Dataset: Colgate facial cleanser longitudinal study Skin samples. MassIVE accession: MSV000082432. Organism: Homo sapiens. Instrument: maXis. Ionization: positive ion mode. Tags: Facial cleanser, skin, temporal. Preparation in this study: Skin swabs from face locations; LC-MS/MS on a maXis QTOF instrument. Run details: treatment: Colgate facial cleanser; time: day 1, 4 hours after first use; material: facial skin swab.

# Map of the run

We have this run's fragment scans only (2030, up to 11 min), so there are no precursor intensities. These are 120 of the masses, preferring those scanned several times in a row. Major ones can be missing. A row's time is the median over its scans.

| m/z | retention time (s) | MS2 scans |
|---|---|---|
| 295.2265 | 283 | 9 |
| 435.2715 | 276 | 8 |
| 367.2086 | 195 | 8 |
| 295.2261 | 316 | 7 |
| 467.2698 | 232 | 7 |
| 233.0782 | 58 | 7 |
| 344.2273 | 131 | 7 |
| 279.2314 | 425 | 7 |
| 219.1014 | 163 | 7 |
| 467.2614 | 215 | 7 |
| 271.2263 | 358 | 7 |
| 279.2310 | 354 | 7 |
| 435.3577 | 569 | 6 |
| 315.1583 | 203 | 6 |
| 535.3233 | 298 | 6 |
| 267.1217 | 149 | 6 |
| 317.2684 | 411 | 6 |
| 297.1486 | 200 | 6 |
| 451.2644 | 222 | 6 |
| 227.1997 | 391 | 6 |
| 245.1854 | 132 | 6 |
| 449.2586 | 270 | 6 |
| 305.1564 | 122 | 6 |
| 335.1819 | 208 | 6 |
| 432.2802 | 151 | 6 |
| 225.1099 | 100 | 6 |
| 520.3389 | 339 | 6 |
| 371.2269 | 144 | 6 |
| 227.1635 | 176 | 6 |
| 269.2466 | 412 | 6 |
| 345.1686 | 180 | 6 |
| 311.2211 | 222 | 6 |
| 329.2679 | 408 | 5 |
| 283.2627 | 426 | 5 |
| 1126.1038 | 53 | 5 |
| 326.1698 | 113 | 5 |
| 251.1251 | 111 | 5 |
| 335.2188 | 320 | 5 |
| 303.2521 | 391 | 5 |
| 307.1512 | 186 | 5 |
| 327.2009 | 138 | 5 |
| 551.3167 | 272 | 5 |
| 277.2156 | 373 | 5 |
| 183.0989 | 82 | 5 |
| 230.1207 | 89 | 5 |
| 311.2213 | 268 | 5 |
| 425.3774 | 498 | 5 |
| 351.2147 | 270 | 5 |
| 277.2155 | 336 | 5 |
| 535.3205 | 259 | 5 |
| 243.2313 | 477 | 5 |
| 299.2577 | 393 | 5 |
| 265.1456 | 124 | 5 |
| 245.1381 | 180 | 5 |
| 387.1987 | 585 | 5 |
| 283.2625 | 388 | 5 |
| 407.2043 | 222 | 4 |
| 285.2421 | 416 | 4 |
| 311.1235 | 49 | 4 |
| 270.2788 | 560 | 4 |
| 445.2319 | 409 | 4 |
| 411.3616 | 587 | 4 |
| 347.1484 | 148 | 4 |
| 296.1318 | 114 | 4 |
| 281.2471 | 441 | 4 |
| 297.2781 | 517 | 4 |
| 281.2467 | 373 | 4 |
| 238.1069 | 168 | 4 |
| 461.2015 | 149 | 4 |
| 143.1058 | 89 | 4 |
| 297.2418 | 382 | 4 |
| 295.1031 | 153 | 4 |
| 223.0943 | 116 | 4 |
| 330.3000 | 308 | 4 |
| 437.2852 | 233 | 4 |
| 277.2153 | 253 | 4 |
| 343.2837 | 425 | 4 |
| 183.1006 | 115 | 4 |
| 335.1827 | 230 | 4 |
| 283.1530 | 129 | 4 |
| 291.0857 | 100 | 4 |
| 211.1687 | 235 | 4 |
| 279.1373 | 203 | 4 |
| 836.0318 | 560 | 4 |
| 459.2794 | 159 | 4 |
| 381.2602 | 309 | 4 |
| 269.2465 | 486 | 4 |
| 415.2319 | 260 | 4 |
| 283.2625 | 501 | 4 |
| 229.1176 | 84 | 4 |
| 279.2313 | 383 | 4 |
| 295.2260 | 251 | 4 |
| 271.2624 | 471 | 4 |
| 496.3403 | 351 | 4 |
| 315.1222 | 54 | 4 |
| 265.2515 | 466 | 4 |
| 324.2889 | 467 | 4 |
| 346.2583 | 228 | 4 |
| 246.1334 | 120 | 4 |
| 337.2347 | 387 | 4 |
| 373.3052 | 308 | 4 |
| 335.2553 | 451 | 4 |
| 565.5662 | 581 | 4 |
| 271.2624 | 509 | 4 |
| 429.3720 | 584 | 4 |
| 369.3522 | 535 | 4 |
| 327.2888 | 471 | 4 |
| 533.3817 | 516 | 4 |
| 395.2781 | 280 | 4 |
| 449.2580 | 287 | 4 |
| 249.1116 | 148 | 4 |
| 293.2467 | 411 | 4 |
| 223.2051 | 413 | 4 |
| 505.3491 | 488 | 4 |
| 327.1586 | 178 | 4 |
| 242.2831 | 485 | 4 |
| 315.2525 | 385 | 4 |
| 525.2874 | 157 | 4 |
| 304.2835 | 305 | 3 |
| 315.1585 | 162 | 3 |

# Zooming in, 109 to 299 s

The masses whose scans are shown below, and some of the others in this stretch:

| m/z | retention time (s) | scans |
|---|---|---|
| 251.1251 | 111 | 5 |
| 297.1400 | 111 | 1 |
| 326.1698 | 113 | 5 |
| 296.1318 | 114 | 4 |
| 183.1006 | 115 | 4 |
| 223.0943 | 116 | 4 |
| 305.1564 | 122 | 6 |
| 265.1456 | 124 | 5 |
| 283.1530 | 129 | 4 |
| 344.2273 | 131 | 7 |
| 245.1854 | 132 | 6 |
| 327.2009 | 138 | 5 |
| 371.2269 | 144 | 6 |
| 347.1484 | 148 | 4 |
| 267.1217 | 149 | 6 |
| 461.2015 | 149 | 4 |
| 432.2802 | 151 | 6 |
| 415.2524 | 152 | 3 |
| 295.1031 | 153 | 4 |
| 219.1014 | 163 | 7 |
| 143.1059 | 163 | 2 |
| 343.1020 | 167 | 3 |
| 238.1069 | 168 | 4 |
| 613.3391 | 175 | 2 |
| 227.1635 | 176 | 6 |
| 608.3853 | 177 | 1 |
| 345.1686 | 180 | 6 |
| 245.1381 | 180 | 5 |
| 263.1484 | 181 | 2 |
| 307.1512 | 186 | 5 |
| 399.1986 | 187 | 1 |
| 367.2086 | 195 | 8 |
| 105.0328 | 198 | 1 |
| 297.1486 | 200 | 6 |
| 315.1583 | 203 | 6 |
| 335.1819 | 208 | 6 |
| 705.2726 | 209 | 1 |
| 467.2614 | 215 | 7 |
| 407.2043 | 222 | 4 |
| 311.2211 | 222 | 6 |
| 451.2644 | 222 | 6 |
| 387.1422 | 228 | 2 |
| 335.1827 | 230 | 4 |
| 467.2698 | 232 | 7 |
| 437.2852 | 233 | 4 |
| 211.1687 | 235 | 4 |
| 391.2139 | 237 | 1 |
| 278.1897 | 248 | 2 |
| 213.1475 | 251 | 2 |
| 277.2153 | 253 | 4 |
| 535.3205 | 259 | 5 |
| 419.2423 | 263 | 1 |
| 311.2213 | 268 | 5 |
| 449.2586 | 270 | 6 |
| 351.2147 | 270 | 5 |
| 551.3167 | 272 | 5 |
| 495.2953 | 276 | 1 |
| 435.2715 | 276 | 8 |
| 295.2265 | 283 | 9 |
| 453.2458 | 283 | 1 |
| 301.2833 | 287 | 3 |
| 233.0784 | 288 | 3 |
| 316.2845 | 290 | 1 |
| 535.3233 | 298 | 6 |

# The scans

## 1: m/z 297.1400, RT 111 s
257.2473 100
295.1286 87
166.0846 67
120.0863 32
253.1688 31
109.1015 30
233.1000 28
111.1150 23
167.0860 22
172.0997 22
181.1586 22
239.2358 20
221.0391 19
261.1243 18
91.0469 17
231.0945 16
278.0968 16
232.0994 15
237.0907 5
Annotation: Best ion formula, uncertain: C12H22N2NaO5+. This ion alone may not settle the call.

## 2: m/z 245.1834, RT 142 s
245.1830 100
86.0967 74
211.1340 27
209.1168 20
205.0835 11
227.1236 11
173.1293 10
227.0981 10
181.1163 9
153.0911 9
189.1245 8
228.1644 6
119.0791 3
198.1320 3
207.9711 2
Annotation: Composition C12H25N2O3+; not identified further. This scan alone may not settle the call.

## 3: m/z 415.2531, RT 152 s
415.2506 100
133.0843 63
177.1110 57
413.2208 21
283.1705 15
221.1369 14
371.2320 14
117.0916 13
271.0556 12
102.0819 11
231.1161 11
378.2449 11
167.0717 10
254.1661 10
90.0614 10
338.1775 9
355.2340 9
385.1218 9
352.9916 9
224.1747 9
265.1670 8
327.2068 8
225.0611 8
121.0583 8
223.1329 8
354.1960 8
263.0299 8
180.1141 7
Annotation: [M+H]+ of C18H38O10, probably Nonaethylene glycol, OCCOCCOCCOCCOCCOCCOCCOCCOCCO.

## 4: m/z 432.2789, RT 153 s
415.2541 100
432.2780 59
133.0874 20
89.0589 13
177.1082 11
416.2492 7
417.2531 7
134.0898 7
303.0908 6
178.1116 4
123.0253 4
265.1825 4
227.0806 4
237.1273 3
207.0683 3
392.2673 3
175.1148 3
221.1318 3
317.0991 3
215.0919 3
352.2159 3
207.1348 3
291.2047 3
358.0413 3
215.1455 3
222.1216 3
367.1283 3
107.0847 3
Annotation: Appears at about the same time as scan 3, and the two masses fit one molecule, C18H38O10, as [M+H]+ there and [M+NH4]+ here. That would make the ion C18H42NO10+.
Peak formulas, by exact mass:
- 432.2780 C18H42NO10+ (precursor)
- 416.2492 C17H38NO10+ (CH4 lost)
- 415.2541 C18H39O10+ (NH3 lost)
- 89.0589 C4H9O2+

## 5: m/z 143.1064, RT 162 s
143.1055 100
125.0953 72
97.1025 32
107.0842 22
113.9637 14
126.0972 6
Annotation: Ion C8H15O2+, likely [M+H]+ of C8H14O2; structure open. Confidence 0.96.
Chance of each structure for C8H14O2 [M+H]+:
- CCCC1CCCC(=O)O1: 0.35
- 4,5,6-trimethyloxan-2-one, CC1CC(=O)OC(C)C1C: 0.06
- gamma-Octanolactone, CCCCC1CCC(=O)O1: 0.05
- something else: 0.54
Peak formulas, by exact mass:
- 143.1055 C8H15O2+ (precursor)
- 125.0953 C8H13O+ (H2O lost)
- 107.0842 C8H11+ (2 H2O lost)

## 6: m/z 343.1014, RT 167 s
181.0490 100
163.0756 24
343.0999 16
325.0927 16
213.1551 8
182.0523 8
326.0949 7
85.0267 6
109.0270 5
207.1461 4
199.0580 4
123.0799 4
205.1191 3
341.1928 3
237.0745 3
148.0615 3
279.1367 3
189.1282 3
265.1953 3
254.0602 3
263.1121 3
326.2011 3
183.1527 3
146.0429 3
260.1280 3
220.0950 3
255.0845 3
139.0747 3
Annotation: Composition C15H19O9+; not identified further. Confidence 0.99.
Peak formulas, by exact mass:
- 343.0999 C15H19O9+ (precursor)
- 325.0927 C15H17O8+ (H2O lost)
- 181.0490 C9H9O4+
- 163.0756 C10H11O2+
- 109.0270 C6H5O2+
- 85.0267 C4H5O2+

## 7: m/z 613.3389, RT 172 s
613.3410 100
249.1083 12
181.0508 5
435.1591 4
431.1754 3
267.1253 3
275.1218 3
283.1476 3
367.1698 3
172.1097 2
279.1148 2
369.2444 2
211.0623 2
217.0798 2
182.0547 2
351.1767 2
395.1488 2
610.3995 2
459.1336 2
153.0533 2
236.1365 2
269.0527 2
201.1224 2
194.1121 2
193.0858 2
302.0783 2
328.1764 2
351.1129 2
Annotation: C26H54O14, seen as [M+Na]+; assigned to HO-PEG13-OH, OCCOCCOCCOCCOCCOCCOCCOCCOCCOCCOCCOCCOCCO. This ion alone may not settle the call. Confidence 0.92.
Peak formulas, by exact mass:
- 613.3410 C26H54NaO14+ (precursor)
- 431.1754 C16H31O13+
- 395.1488 C14H28NaO11+
- 369.2444 C17H37O8+
- 351.1129 C10H23O13+
- 283.1476 C22H19+
- 193.0858 C11H13O3+
- 153.0533 C8H9O3+

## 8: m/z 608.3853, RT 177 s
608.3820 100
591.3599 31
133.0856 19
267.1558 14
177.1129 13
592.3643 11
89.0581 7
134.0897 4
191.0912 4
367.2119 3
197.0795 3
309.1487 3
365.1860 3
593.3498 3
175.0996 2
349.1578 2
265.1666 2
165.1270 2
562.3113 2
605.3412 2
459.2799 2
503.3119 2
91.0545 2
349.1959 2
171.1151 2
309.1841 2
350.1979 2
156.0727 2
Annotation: Comes out with scan 7, and the two masses fit one molecule, C26H54O14, as [M+Na]+ there and [M+NH4]+ here. So this ion is probably C26H58NO14+.
Peak formulas, by exact mass:
- 608.3820 C26H58NO14+ (precursor)
- 591.3599 C26H55O14+ (NH3 lost)
- 459.2799 C20H43O11+
- 309.1841 C21H25O2+
- 309.1487 C20H21O3+
- 267.1558 C15H23O4+
- 197.0795 C10H13O4+
- 191.0912 C8H15O5+
- 171.1151 C13H15+
- 165.1270 C11H17O+
- 133.0856 C6H13O3+
- 91.0545 C7H7+
- 89.0581 C4H9O2+

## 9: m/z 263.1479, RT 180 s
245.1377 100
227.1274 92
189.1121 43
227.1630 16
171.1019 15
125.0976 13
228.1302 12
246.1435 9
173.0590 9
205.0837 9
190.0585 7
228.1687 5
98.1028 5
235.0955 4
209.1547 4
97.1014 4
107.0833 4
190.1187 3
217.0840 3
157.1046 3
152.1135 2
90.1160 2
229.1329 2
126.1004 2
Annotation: Ion C12H23O6+, likely [M+H]+ of C12H22O6; structure open. Confidence 0.98. Likely class: Hydroxy acids and derivatives.
Peak formulas, by exact mass:
- 245.1377 C12H21O5+ (H2O lost)
- 227.1274 C12H19O4+ (2 H2O lost)
- 189.1121 C9H17O4+ (C3H6O2 lost)
- 171.1019 C9H15O3+ (C3H8O3 lost)
- 97.1014 C7H13+

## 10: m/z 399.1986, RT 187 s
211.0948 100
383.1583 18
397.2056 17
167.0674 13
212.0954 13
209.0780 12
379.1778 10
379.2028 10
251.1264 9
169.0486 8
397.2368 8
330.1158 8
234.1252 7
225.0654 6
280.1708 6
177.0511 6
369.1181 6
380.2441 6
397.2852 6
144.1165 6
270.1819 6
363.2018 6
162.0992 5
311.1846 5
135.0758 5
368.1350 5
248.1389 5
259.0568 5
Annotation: Composition C18H32NaO8+; not identified further. This ion alone may not settle the call. Confidence 0.98.
Peak formulas, by exact mass:
- 363.2018 C17H31O8+ (CHNa lost)
- 311.1846 C17H27O5+
- 209.0780 C9H14NaO4+
- 177.0511 C8H10NaO3+
- 169.0486 C8H9O4+
- 167.0674 C7H12NaO3+

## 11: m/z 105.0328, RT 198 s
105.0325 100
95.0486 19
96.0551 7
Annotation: Best ion formula, uncertain: C7H5O+. May be an in-source fragment.

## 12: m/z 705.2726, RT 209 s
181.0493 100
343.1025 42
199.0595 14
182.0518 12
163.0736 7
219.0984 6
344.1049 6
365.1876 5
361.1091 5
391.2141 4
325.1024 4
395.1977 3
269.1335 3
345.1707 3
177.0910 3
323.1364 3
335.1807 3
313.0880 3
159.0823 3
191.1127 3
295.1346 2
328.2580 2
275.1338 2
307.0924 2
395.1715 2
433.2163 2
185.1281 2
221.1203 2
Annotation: Ion C35H45O15+, likely [M+H]+ of C35H44O15; structure open. Confidence 0.94. Likely class: Lignan glycosides.
Chance of each structure for C35H44O15 [M+H]+:
- COc1cc(CC(CO)C(CO)Cc2ccc(OC3OC(COC(=O)c4cc(OC)c(O)c(OC)c4)C(O)C(O)C3O)c(OC)c2)ccc1O (in silico): 0.16
- something else: 0.84
Peak formulas, by exact mass:
- 365.1876 C27H25O+
- 361.1091 C15H21O10+
- 343.1025 C15H19O9+
- 199.0595 C9H11O5+
- 181.0493 C9H9O4+
- 163.0736 C10H11O2+

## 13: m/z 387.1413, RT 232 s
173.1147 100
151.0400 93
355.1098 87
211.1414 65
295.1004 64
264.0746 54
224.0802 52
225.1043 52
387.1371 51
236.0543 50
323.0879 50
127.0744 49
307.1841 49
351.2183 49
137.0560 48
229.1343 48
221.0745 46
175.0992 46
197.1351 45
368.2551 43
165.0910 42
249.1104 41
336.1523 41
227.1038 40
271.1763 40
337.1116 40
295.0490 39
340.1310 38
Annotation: Best ion formula, uncertain: C21H23O7+. This scan alone may not settle the call. Much of the strong signal is not assigned to this ion.

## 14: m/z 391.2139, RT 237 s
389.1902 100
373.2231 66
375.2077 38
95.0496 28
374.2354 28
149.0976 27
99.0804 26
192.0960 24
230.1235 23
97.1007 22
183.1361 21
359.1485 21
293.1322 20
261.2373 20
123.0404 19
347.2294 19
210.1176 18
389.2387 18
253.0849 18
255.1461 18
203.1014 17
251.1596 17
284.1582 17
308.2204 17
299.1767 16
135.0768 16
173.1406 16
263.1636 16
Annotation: Best ion formula, uncertain: C22H31O6+. This scan alone may not settle the call.

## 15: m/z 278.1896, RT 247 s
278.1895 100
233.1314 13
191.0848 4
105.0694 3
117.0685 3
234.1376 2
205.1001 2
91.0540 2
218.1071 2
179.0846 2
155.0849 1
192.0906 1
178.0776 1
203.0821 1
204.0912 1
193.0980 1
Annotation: Level 2: Amitriptyline | C20H23N | [M+H]+ | CN(C)CCC=C1c2ccccc2CCc2ccccc21.
Peak formulas, by exact mass:
- 278.1895 C20H24N+ (precursor)
- 233.1314 C18H17+ (C2H7N lost)
- 205.1001 C16H13+ (*C=C1c2ccccc2CCc2ccccc21)
- 191.0848 C15H11+ (C5H13N lost)
- 179.0846 C14H11+ (C6H13N lost)
- 155.0849 C12H11+
- 117.0685 C9H9+
- 105.0694 C8H9+
- 91.0540 C7H7+ benzyl/tropylium

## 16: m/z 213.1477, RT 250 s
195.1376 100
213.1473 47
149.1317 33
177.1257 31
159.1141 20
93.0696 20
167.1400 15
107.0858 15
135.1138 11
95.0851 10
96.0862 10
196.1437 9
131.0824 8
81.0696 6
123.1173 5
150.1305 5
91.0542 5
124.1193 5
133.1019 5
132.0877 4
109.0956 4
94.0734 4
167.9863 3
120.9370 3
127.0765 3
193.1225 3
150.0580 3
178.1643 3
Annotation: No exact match. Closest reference: Loliolide, CC1(C)CC(O)CC2(C)OC(=O)C=C12 ([M+H]+ 197.1172), shifted by +16.0313 (+CH4). Ion C12H21O3+, neutral C12H20O3. The link is tentative.
Peak formulas, by exact mass:
- 213.1473 C12H21O3+ (precursor)
- 195.1376 C12H19O2+ (H2O lost)
- 177.1257 C12H17O+ (2 H2O lost)
- 149.1317 C11H17+ (CH2O2 + H2O lost)
- 133.1019 C10H13+
- 123.1173 C9H15+ (C3H6O3 lost)
- 107.0858 C8H11+
- 95.0851 C7H11+
- 93.0696 C7H9+
- 91.0542 C7H7+
- 81.0696 C6H9+

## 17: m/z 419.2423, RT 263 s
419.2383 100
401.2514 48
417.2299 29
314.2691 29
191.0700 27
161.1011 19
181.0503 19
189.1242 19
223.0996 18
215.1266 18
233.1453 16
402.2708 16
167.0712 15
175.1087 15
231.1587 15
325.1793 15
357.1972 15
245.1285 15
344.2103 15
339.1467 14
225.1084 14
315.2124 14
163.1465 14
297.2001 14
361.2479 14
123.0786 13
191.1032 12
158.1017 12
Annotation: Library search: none. No formula scored well. Neutral losses: C2H5NO2 to 344.2103.

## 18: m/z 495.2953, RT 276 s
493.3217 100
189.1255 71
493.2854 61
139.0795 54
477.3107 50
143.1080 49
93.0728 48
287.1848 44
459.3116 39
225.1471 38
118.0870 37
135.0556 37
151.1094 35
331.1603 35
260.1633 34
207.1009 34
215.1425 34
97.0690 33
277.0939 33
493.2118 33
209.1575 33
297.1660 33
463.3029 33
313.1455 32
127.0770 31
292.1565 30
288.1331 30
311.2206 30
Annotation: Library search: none. No formula scored well. Low-mass fragments fit 118.0870 C5H12NO2+.

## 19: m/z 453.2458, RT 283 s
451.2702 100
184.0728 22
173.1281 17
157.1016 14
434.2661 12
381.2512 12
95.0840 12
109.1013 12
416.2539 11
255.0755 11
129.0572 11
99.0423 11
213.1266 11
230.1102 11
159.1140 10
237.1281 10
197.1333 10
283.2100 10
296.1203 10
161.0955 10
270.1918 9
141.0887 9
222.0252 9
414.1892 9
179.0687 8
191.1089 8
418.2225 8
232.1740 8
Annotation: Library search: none. No formula scored well. Low-mass fragments fit 157.1016 C12H13+, 109.1013 C8H13+.

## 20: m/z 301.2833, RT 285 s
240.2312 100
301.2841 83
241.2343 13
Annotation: Ion C17H37N2O2+, likely [M+H]+ of C17H36N2O2; structure open. Confidence 0.97.
Chance of each structure for C17H36N2O2 [M+H]+:
- lauramidopropyl dimethylamine oxide, CCCCCCCCCCCC(=O)NCCC[N+](C)(C)[O-]: 0.35
- N-[3-(2-hydroxyethylamino)propyl]dodecanamide, CCCCCCCCCCCC(=O)NCCCNCCO: 0.05
- something else: 0.60
Peak formulas, by exact mass:
- 301.2841 C17H37N2O2+ (precursor)
- 240.2312 C15H30NO+ (C2H7NO lost)

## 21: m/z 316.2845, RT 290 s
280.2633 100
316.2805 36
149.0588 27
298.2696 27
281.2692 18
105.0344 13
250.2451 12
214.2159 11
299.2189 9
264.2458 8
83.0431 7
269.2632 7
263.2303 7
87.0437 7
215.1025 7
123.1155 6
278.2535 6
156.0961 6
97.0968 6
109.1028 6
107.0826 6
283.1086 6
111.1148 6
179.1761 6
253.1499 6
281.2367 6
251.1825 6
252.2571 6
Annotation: Composition C18H38NO3+; not identified further. Confidence 0.99.
Chance of each structure for C18H34O3 [M+NH4]+:
- FA 18:1+1O, CCCCCCCCC1OC1CCCCCCCC(=O)O: 0.10
- something else: 0.90
Peak formulas, by exact mass:
- 316.2805 C18H38NO3+ (precursor)
- 280.2633 C18H34NO+ (2 H2O lost)
- 214.2159 C13H28NO+
- 123.1155 C9H15+
- 87.0437 C4H7O2+

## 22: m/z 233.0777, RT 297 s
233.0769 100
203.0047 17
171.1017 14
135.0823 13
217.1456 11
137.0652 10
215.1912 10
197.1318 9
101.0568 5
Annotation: Best ion formula, uncertain: C11H14NaO4+. This scan alone may not settle the call.

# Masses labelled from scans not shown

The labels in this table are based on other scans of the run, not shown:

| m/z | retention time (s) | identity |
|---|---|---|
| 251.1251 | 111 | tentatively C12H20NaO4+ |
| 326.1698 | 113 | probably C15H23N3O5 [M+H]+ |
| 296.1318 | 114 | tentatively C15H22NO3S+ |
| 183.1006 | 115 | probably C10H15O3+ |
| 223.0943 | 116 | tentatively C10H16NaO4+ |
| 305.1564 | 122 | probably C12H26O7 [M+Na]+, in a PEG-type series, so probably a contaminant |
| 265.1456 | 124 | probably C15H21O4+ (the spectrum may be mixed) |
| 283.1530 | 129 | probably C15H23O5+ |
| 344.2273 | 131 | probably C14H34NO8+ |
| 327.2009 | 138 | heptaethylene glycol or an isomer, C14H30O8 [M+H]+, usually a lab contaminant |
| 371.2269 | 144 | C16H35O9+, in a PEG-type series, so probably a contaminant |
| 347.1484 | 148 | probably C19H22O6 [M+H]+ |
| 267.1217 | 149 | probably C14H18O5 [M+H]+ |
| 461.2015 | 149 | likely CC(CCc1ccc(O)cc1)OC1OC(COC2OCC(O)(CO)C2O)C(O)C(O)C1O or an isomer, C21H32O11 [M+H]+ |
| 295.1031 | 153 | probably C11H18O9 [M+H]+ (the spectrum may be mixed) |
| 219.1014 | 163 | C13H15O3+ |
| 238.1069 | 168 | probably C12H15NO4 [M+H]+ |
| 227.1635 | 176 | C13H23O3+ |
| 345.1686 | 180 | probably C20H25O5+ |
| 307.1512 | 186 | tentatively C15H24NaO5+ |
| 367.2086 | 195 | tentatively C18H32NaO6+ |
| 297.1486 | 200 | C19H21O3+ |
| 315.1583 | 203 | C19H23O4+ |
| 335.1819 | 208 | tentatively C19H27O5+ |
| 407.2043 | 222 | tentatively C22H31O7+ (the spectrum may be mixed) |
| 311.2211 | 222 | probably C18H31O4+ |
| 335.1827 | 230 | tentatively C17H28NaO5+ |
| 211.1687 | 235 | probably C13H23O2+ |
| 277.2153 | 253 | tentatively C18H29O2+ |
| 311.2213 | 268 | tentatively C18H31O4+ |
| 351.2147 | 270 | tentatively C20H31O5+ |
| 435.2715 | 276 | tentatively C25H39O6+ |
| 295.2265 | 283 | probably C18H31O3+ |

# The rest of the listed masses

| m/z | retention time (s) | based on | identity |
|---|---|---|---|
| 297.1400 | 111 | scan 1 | tentatively C12H22N2NaO5+ |
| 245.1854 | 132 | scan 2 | probably C12H25N2O3+ |
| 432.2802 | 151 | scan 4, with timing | probably [M+NH4]+ of the molecule that gives 415.2524 (likely Nonaethylene glycol), usually a lab contaminant |
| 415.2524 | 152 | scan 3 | likely Nonaethylene glycol, C18H38O10 [M+H]+, usually a lab contaminant |
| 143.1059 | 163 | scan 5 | probably C8H14O2 [M+H]+ |
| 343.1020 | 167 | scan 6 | C15H19O9+ |
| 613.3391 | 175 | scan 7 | likely HO-PEG13-OH, C26H54O14 [M+Na]+, usually a lab contaminant |
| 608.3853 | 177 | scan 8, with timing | probably [M+NH4]+ of the molecule that gives 613.3391 (likely HO-PEG13-OH), usually a lab contaminant |
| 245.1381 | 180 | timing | probably [M+H-H2O]+ of the molecule that gives 263.1484 (C12H22O6) |
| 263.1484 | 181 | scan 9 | probably C12H22O6 [M+H]+ |
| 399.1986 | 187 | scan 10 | probably C18H32NaO8+ |
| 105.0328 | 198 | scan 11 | tentatively C7H5O+ |
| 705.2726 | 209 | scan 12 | probably C35H44O15 [M+H]+ |
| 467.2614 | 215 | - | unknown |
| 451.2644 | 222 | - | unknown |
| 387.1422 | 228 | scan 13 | tentatively C21H23O7+ (the spectrum may be mixed) |
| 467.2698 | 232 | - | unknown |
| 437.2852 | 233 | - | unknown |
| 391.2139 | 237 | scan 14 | tentatively C22H31O6+ |
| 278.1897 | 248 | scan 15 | putatively Amitriptyline, C20H23N [M+H]+ |
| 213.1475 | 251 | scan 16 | probably C12H20O3 [M+H]+ |
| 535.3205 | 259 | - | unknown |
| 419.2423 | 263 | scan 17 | unknown |
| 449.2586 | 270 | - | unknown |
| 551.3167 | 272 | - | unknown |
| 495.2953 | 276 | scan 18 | unknown |
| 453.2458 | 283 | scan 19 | unknown |
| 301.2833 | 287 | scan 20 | probably C17H36N2O2 [M+H]+ |
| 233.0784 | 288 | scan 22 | tentatively C11H14NaO4+ |
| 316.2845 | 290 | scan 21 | C18H38NO3+ |
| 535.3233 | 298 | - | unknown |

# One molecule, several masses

- At 152 s, 2 masses probably come from one molecule, likely Nonaethylene glycol (C18H38O10), usually a lab contaminant: 415.2524 [M+H]+ and 432.2802 [M+NH4]+.
- At 175 s, 2 masses probably come from one molecule, likely HO-PEG13-OH (C26H54O14), usually a lab contaminant: 613.3391 [M+Na]+ and 608.3853 [M+NH4]+.
- At 181 s, 2 masses probably come from one molecule, C12H22O6: 263.1484 [M+H]+ and 245.1381 [M+H-H2O]+.